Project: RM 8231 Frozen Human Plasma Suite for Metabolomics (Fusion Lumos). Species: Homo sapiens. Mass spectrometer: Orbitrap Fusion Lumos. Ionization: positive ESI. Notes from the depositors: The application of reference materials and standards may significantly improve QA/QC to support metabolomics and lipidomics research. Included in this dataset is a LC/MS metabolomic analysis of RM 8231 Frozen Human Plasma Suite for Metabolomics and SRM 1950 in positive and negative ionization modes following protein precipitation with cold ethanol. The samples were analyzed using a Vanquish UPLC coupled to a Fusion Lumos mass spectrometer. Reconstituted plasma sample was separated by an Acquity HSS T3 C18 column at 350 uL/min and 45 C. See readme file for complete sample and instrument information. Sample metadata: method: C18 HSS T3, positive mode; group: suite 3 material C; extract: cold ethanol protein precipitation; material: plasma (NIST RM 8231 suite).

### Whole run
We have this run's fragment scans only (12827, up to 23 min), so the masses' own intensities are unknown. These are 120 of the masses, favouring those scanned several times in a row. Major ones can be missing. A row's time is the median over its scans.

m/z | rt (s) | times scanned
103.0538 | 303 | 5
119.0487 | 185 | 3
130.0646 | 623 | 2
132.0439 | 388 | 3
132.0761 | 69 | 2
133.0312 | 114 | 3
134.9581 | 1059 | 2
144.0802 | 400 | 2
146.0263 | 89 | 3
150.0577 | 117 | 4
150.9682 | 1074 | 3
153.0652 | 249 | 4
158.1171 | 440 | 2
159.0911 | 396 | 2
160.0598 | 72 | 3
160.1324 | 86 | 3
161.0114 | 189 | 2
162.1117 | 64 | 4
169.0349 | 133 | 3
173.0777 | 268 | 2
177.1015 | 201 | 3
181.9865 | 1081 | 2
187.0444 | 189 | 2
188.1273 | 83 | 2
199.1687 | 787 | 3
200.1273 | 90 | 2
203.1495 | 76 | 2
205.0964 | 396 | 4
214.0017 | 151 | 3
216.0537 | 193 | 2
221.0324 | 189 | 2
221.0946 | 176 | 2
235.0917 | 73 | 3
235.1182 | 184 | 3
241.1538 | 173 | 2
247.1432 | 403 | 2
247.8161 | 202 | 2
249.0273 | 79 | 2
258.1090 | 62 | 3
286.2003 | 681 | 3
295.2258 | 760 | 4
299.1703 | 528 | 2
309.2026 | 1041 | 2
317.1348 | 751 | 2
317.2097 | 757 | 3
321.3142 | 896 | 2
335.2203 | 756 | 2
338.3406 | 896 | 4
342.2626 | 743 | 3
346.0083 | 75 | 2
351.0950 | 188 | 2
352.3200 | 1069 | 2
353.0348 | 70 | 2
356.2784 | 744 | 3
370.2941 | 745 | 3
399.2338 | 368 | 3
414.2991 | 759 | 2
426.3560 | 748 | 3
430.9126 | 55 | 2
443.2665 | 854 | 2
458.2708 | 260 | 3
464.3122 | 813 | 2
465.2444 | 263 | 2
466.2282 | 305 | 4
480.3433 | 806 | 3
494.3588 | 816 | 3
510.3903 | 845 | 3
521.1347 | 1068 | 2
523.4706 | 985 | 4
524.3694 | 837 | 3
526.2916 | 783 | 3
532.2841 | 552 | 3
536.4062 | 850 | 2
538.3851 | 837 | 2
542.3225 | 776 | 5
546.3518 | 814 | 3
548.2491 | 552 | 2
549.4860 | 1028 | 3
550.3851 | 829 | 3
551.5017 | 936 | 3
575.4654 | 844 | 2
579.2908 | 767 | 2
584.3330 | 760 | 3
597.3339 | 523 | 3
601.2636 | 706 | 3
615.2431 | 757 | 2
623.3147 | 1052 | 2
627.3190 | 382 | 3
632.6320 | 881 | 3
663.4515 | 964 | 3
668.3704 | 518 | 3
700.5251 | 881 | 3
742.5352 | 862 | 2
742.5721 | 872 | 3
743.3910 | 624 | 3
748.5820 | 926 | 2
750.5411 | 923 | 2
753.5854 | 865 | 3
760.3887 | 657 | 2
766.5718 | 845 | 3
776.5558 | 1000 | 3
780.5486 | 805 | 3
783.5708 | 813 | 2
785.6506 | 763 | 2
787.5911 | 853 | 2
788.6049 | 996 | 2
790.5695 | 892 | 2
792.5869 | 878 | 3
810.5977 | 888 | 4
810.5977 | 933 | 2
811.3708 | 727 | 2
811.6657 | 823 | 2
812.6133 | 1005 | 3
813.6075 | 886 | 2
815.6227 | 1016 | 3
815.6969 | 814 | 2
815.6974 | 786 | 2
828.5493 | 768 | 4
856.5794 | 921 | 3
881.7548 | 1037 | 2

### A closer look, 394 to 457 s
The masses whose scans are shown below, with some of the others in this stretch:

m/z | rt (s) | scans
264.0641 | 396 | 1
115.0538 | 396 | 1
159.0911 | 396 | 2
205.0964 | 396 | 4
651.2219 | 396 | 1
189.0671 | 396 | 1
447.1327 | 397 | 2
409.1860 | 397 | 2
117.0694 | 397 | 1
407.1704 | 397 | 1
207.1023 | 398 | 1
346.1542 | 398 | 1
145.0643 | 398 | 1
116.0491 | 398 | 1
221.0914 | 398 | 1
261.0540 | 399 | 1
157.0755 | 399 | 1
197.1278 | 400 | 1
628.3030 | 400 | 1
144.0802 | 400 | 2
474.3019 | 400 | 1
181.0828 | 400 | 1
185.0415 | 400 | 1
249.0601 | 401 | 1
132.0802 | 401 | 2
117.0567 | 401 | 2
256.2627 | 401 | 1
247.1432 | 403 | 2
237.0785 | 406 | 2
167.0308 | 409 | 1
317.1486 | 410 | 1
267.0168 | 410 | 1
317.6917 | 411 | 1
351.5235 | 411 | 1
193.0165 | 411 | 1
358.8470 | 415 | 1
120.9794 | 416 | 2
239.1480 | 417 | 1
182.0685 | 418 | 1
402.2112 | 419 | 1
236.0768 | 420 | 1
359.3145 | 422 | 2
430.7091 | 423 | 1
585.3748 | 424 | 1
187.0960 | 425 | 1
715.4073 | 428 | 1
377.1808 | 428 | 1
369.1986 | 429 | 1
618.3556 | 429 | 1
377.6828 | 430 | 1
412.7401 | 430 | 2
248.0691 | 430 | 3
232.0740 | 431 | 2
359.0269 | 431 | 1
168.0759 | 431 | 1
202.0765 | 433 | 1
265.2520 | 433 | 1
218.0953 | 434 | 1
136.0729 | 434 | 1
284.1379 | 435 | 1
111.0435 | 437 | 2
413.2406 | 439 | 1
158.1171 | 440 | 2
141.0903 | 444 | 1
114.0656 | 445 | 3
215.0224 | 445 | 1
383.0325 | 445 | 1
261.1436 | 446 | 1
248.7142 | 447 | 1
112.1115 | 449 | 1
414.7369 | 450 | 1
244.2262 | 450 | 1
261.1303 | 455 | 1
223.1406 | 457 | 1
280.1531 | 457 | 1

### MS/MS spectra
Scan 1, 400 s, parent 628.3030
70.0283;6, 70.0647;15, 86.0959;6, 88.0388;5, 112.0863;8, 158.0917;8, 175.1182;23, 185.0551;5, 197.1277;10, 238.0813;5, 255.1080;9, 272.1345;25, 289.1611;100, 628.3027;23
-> Fragments with one fitting formula: 158.0917 C6H12N3O2+, 112.0863 C5H10N3+, 86.0959 C5H12N+, 70.0647 C4H8N+, 70.0283 C3H4NO+. Commonly read as 70.0647 (proline immonium), though other structures fit.

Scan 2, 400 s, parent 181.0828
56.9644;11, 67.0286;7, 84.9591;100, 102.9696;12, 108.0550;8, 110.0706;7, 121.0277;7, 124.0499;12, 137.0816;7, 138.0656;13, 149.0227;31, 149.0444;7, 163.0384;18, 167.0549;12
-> Best ion formula, uncertain: C8H14NaO3+. The call may need more than this one scan. Some main peaks are unassigned, so the spectrum may be mixed.

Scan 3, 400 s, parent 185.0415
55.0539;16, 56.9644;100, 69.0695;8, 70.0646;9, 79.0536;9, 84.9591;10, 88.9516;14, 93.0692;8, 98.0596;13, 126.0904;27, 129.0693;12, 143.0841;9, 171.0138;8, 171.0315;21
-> Best ion formula, uncertain: C6H10NaO5+. The call may need more than this one scan. Some main peaks are unassigned, so the spectrum may be mixed.

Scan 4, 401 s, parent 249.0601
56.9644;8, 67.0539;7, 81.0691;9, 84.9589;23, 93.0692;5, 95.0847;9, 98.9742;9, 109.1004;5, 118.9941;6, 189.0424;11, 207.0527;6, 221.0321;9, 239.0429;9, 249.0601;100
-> Unassigned.

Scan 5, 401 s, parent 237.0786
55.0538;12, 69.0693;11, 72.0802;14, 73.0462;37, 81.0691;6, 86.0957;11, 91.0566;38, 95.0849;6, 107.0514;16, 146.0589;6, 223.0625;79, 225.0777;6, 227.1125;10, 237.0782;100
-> Likely siloxane background ion. (p = 0.95)

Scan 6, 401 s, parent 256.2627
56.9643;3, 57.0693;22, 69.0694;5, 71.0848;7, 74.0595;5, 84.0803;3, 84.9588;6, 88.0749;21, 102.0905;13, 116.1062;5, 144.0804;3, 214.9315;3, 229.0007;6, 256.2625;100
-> [M+H]+ of C16H33NO; probably Palmitamide, CCCCCCCCCCCCCCCC(N)=O or a near isomer. (p = 0.84). Likely class: Fatty Acyls.
Peak assignments: m/z 57.0693 C4H9+ | m/z 69.0694 C5H9+ | m/z 71.0848 C5H11+ | m/z 74.0595 C3H8NO+ | m/z 84.0803 C5H10N+ | m/z 88.0749 C4H10NO+ | m/z 102.0905 C5H12NO+ | m/z 116.1062 C6H14NO+ | m/z 256.2625 C16H34NO+ (precursor)

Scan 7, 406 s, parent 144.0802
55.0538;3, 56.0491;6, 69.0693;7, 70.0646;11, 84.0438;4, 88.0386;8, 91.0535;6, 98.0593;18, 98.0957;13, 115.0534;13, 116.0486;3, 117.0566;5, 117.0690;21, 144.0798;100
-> Composition C10H10N+; not identified further. Possibly formed in the source.

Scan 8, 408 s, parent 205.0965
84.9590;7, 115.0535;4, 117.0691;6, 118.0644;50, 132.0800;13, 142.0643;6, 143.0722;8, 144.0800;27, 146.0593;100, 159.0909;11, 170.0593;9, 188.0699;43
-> Tryptophan, C11H12N2O2, [M+H]+, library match (level 2). SMILES NC(Cc1c[nH]c2ccccc12)C(=O)O.
Peak assignments: m/z 115.0535 C9H7+ | m/z 117.0691 C9H9+ | m/z 118.0644 C8H8N+ | m/z 132.0800 C9H10N+ | m/z 142.0643 C10H8N+ | m/z 144.0800 C10H10N+ | m/z 146.0593 C9H8NO+ | m/z 159.0909 C10H11N2+ tryptophan immonium | m/z 170.0593 C11H8NO+ | m/z 188.0699 C11H10NO2+

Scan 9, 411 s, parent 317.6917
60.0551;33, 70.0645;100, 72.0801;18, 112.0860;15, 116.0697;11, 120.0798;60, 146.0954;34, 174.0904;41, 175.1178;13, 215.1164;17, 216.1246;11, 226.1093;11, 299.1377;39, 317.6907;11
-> Fragments with one fitting formula: 116.0697 C5H10NO2+, 112.0860 C5H10N3+, 72.0801 C4H10N+, 70.0645 C4H8N+. Commonly read as 70.0645 (proline immonium), though other structures fit.

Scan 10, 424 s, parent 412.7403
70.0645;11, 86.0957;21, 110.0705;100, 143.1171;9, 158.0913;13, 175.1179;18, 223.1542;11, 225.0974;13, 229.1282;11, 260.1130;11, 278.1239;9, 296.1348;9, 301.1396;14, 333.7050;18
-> Fragments with one fitting formula: 158.0913 C6H12N3O2+, 143.1171 C7H15N2O+, 110.0705 C5H8N3+, 86.0957 C5H12N+, 70.0645 C4H8N+. Commonly read as 110.0705 (histidine immonium), 86.0957 (leucine or isoleucine immonium), though other structures fit.

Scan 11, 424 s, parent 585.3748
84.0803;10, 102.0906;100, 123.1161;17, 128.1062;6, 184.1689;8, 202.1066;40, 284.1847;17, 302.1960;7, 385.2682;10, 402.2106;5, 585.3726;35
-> Best ion formula, uncertain: C30H53N2O9+. (p = 0.69).
Possible structures for C30H52N2O9 [M+H]+ (probability): CC1(C)CC(OC(=O)CCC(=O)OC2CC(C)(C)N(CCOC(=O)CCC(=O)O)C(C)(C)C2)CC(C)(C)N1CCO (in silico): 10% | none of these: 90%
Peak assignments: m/z 84.0803 C5H10N+ | m/z 102.0906 C5H12NO+ | m/z 123.1161 C9H15+ | m/z 128.1062 C7H14NO+ | m/z 184.1689 C11H22NO+ | m/z 202.1066 C9H16NO4+ | m/z 385.2682 C20H37N2O5+ | m/z 402.2106 C19H32NO8+ | m/z 585.3726 C30H53N2O9+ (precursor)

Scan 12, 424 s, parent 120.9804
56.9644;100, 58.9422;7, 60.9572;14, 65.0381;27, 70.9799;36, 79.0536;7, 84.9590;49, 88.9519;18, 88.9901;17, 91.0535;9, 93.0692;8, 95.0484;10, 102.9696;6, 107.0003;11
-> Likely calcium adduct ion: CaCH5O4+. (p = 0.56)

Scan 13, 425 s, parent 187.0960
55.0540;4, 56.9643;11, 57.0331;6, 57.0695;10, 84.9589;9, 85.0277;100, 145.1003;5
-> Ion C9H15O4+, likely [M+H]+ of C9H14O4; structure open. (p = 0.82).
Peak assignments: m/z 55.0540 C4H7+ | m/z 57.0331 C3H5O+ | m/z 57.0695 C4H9+ | m/z 85.0277 C4H5O2+

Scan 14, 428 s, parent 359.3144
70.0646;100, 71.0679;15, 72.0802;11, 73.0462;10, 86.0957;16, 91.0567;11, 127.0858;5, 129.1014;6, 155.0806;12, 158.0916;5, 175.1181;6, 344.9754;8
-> Fragments with one fitting formula: 155.0806 C7H11N2O2+, 129.1014 C6H13N2O+, 127.0858 C6H11N2O+, 86.0957 C5H12N+, 72.0802 C4H10N+, 70.0646 C4H8N+. Commonly read as 86.0957 (leucine or isoleucine immonium), 70.0646 (proline immonium), though other structures fit.

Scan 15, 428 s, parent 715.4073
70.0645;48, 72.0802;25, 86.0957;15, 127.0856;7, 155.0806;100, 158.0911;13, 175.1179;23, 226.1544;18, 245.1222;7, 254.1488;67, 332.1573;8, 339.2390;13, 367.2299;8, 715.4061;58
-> Fragments with one fitting formula: 158.0911 C6H12N3O2+, 155.0806 C7H11N2O2+, 127.0856 C6H11N2O+, 86.0957 C5H12N+, 72.0802 C4H10N+, 70.0645 C4H8N+. Commonly read as 86.0957 (leucine or isoleucine immonium), 70.0645 (proline immonium), though other structures fit.

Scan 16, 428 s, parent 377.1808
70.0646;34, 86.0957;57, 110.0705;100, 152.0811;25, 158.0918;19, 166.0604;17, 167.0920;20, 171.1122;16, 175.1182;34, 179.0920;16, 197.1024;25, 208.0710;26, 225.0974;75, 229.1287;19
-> Fragments with one fitting formula: 171.1122 C8H15N2O2+, 167.0920 C7H11N4O+, 158.0918 C6H12N3O2+, 152.0811 C7H10N3O+, 110.0705 C5H8N3+, 86.0957 C5H12N+, 70.0646 C4H8N+. Commonly read as 110.0705 (histidine immonium), 86.0957 (leucine or isoleucine immonium), 70.0646 (proline immonium), though other structures fit. Ranked ion formulas (unconfirmed): C18H25N4O5+, score 0.45.

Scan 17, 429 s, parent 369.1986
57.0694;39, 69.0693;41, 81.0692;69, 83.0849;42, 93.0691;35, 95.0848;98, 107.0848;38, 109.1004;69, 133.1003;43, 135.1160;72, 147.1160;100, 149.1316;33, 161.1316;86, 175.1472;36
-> Fragments with one fitting formula: 161.1316 C12H17+, 149.1316 C11H17+, 147.1160 C11H15+, 135.1160 C10H15+, 133.1003 C10H13+, 109.1004 C8H13+, 107.0848 C8H11+, 95.0848 C7H11+, 93.0691 C7H9+, 83.0849 C6H11+, 81.0692 C6H9+, 69.0693 C5H9+, 57.0694 C4H9+. Ranked ion formulas (unconfirmed): C22H29N2OS+, score 0.36.

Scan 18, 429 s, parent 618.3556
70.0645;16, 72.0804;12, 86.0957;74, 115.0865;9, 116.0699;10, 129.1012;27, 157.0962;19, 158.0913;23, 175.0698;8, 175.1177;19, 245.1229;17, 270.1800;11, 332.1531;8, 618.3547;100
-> Fragments with one fitting formula: 158.0913 C6H12N3O2+, 157.0962 C7H13N2O2+, 129.1012 C6H13N2O+, 116.0699 C5H10NO2+, 86.0957 C5H12N+, 72.0804 C4H10N+, 70.0645 C4H8N+. Commonly read as 86.0957 (leucine or isoleucine immonium), 70.0645 (proline immonium), though other structures fit.

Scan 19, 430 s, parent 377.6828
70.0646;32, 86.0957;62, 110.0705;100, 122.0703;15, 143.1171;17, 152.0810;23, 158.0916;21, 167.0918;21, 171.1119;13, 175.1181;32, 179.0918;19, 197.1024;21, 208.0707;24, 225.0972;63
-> Fragments with one fitting formula: 171.1119 C8H15N2O2+, 167.0918 C7H11N4O+, 158.0916 C6H12N3O2+, 152.0810 C7H10N3O+, 143.1171 C7H15N2O+, 122.0703 C6H8N3+, 110.0705 C5H8N3+, 86.0957 C5H12N+, 70.0646 C4H8N+. Commonly read as 110.0705 (histidine immonium), 86.0957 (leucine or isoleucine immonium), 70.0646 (proline immonium), though other structures fit.

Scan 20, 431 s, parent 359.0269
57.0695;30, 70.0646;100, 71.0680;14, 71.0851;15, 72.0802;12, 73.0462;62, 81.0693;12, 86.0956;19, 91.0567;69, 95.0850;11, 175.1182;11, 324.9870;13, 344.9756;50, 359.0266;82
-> Fragments with one fitting formula: 95.0850 C7H11+, 86.0956 C5H12N+, 81.0693 C6H9+, 72.0802 C4H10N+, 71.0851 C5H11+, 70.0646 C4H8N+, 57.0695 C4H9+. Commonly read as 86.0956 (leucine or isoleucine immonium), 70.0646 (proline immonium), though other structures fit.

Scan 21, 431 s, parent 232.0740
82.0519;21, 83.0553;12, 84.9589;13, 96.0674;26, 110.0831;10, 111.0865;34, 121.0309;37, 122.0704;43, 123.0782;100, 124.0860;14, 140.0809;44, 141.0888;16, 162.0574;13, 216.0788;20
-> [M+H]+ of C8H13N3O3S; best candidate, uncertain: 1-(2-ethylsulfonylethyl)-2-methyl-5-nitrosoimidazole, CCS(=O)(=O)CCn1c(N=O)cnc1C. This scan alone may not settle the call. (p = 0.64).
Possible structures for C8H13N3O3S [M+H]+ (probability): 1-(2-ethylsulfonylethyl)-2-methyl-5-nitrosoimidazole, CCS(=O)(=O)CCn1c(N=O)cnc1C: 64% | none of these: 36%
Peak assignments: m/z 121.0309 C4H9O2S+ | m/z 122.0704 C6H8N3+ | m/z 123.0782 C6H9N3+• | m/z 124.0860 C6H10N3+ | m/z 140.0809 C6H10N3O+ | m/z 162.0574 C6H12NO2S+

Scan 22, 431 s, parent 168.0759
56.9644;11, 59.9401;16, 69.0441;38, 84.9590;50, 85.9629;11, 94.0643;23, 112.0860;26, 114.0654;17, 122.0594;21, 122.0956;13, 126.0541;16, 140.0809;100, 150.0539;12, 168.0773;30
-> Best ion formula, uncertain: C7H10N3O2+. (p = 0.74).
Peak assignments: m/z 69.0441 C3H5N2+ | m/z 94.0643 C6H8N+ | m/z 112.0860 C5H10N3+ | m/z 114.0654 C4H8N3O+ | m/z 126.0541 C6H8NO2+ | m/z 140.0809 C6H10N3O+ | m/z 168.0773 C7H10N3O2+ (precursor)

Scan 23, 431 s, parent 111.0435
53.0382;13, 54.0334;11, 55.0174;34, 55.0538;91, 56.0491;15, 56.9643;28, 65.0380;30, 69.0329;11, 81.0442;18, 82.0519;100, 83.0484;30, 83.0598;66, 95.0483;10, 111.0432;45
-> Ion C6H7O2+, likely [M+H]+ of C6H6O2; structure open.

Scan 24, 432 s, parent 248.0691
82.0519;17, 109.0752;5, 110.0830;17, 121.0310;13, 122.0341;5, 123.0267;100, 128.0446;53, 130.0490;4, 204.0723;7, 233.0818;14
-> Likely tinidazole, CCS(=O)(=O)CCn1c([N+](=O)[O-])cnc1C (C8H13N3O4S, [M+H]+). (p = 0.72).
Possible structures for C8H13N3O4S [M+H]+ (probability): tinidazole, CCS(=O)(=O)CCn1c([N+](=O)[O-])cnc1C: 72% | none of these: 28%
Peak assignments: m/z 109.0752 C6H9N2+ | m/z 121.0310 C4H9O2S+ | m/z 128.0446 C4H6N3O2+

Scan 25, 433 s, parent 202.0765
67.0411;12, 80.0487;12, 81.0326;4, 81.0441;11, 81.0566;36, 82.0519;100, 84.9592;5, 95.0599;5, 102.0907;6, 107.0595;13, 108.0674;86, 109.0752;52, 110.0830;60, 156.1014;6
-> Fragments with one fitting formula: 156.1014 C8H14NO2+, 109.0752 C6H9N2+, 107.0595 C6H7N2+, 95.0599 C5H7N2+, 81.0441 C4H5N2+.

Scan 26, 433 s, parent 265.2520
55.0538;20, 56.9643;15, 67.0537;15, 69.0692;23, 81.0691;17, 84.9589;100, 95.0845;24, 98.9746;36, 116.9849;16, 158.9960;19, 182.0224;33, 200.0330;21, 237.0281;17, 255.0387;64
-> Composition C18H33O+; not identified further. This scan alone may not settle the call. Some main peaks are unassigned, so the spectrum may be mixed.

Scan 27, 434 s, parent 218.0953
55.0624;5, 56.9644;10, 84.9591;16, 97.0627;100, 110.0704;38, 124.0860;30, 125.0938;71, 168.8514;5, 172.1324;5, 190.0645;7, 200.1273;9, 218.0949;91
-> Fragments with one fitting formula: 124.0860 C6H10N3+, 110.0704 C5H8N3+. Commonly read as 110.0704 (histidine immonium), though other structures fit. Ranked ion formulas (unconfirmed): C8H16N3O2S+, score 0.27.

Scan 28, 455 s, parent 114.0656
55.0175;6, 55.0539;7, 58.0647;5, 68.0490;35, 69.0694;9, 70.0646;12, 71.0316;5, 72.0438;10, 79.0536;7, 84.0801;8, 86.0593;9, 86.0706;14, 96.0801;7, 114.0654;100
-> Ion C4H8N3O+, likely [M+H]+ of C4H7N3O; structure open.

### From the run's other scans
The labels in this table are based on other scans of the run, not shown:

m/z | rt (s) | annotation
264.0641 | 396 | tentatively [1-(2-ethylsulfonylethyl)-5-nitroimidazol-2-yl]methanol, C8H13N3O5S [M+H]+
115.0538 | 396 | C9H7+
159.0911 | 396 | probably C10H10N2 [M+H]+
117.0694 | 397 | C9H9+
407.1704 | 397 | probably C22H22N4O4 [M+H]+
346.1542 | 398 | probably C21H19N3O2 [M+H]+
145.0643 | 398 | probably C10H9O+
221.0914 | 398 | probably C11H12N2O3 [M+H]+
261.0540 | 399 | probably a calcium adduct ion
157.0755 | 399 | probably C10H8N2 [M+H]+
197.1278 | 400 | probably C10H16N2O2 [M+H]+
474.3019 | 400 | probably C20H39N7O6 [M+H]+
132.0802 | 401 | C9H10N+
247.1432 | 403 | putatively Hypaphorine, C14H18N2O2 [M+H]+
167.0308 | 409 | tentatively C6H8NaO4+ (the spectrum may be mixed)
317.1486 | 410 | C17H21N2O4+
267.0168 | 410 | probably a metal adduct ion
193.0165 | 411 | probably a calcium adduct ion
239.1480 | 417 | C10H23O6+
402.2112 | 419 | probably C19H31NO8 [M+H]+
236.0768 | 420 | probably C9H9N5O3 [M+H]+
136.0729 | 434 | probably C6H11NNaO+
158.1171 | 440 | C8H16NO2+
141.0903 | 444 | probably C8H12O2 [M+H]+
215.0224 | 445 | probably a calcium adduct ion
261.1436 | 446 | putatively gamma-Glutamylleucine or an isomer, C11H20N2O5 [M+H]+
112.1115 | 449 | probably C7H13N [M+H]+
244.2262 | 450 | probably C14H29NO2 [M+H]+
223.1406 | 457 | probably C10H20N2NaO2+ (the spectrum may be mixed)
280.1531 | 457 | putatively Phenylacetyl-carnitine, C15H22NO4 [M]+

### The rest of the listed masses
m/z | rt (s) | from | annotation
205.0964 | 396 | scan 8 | putatively Tryptophan, C11H12N2O2 [M+H]+
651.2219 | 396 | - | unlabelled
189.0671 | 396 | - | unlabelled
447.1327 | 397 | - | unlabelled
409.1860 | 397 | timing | probably [2M+H]+ of the molecule that gives 205.0964 (putatively Tryptophan)
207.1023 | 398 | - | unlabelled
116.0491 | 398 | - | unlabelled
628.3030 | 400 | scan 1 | unlabelled
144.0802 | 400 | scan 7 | probably C10H10N+
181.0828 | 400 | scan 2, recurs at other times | tentatively C8H14NaO3+ (the spectrum may be mixed) (perhaps background, or a peak's tail)
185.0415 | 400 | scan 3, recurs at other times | tentatively C6H10NaO5+ (the spectrum may be mixed) (perhaps background, or a peak's tail)
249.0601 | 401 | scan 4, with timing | probably [M+2Na-H]+ of the molecule that gives 205.0964 (putatively Tryptophan)
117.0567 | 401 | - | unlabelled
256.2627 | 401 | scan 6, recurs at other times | likely Palmitamide or an isomer, C16H33NO [M+H]+, usually a lab contaminant (perhaps background, or a peak's tail)
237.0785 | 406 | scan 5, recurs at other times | probably a siloxane background ion (perhaps background, or a peak's tail)
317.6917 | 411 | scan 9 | unlabelled
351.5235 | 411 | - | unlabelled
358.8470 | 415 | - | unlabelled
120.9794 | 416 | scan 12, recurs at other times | probably a calcium adduct ion (perhaps background, or a peak's tail)
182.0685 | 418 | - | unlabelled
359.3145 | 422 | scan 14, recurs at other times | unlabelled (perhaps background, or a peak's tail)
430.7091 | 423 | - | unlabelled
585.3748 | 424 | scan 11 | tentatively C30H53N2O9+
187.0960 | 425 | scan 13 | probably C9H14O4 [M+H]+
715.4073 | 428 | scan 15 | unlabelled
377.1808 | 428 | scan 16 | unlabelled
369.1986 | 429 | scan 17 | unlabelled
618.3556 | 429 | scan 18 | unlabelled
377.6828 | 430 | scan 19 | unlabelled
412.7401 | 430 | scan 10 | unlabelled
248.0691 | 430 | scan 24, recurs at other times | likely tinidazole, C8H13N3O4S [M+H]+ (perhaps background, or a peak's tail)
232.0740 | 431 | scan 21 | tentatively 1-(2-ethylsulfonylethyl)-2-methyl-5-nitrosoimidazole, C8H13N3O3S [M+H]+
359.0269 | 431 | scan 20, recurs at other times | unlabelled (perhaps background, or a peak's tail)
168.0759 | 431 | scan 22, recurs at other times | tentatively C7H10N3O2+ (perhaps background, or a peak's tail)
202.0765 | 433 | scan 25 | unlabelled
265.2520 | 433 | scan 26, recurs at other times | probably C18H33O+ (the spectrum may be mixed) (perhaps background, or a peak's tail)
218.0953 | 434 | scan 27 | unlabelled
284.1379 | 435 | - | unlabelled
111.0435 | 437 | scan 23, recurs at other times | probably C6H6O2 [M+H]+ (perhaps background, or a peak's tail)
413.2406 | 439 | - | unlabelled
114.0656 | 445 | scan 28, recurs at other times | probably C4H7N3O [M+H]+ (perhaps background, or a peak's tail)
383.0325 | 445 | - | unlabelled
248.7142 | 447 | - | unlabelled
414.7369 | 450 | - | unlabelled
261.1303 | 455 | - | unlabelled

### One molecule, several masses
- At 396 s, 3 masses probably come from one molecule, putatively Tryptophan (C11H12N2O2): 205.0964 [M+H]+, 249.0601 [M+2Na-H]+ and 409.1860 [2M+H]+.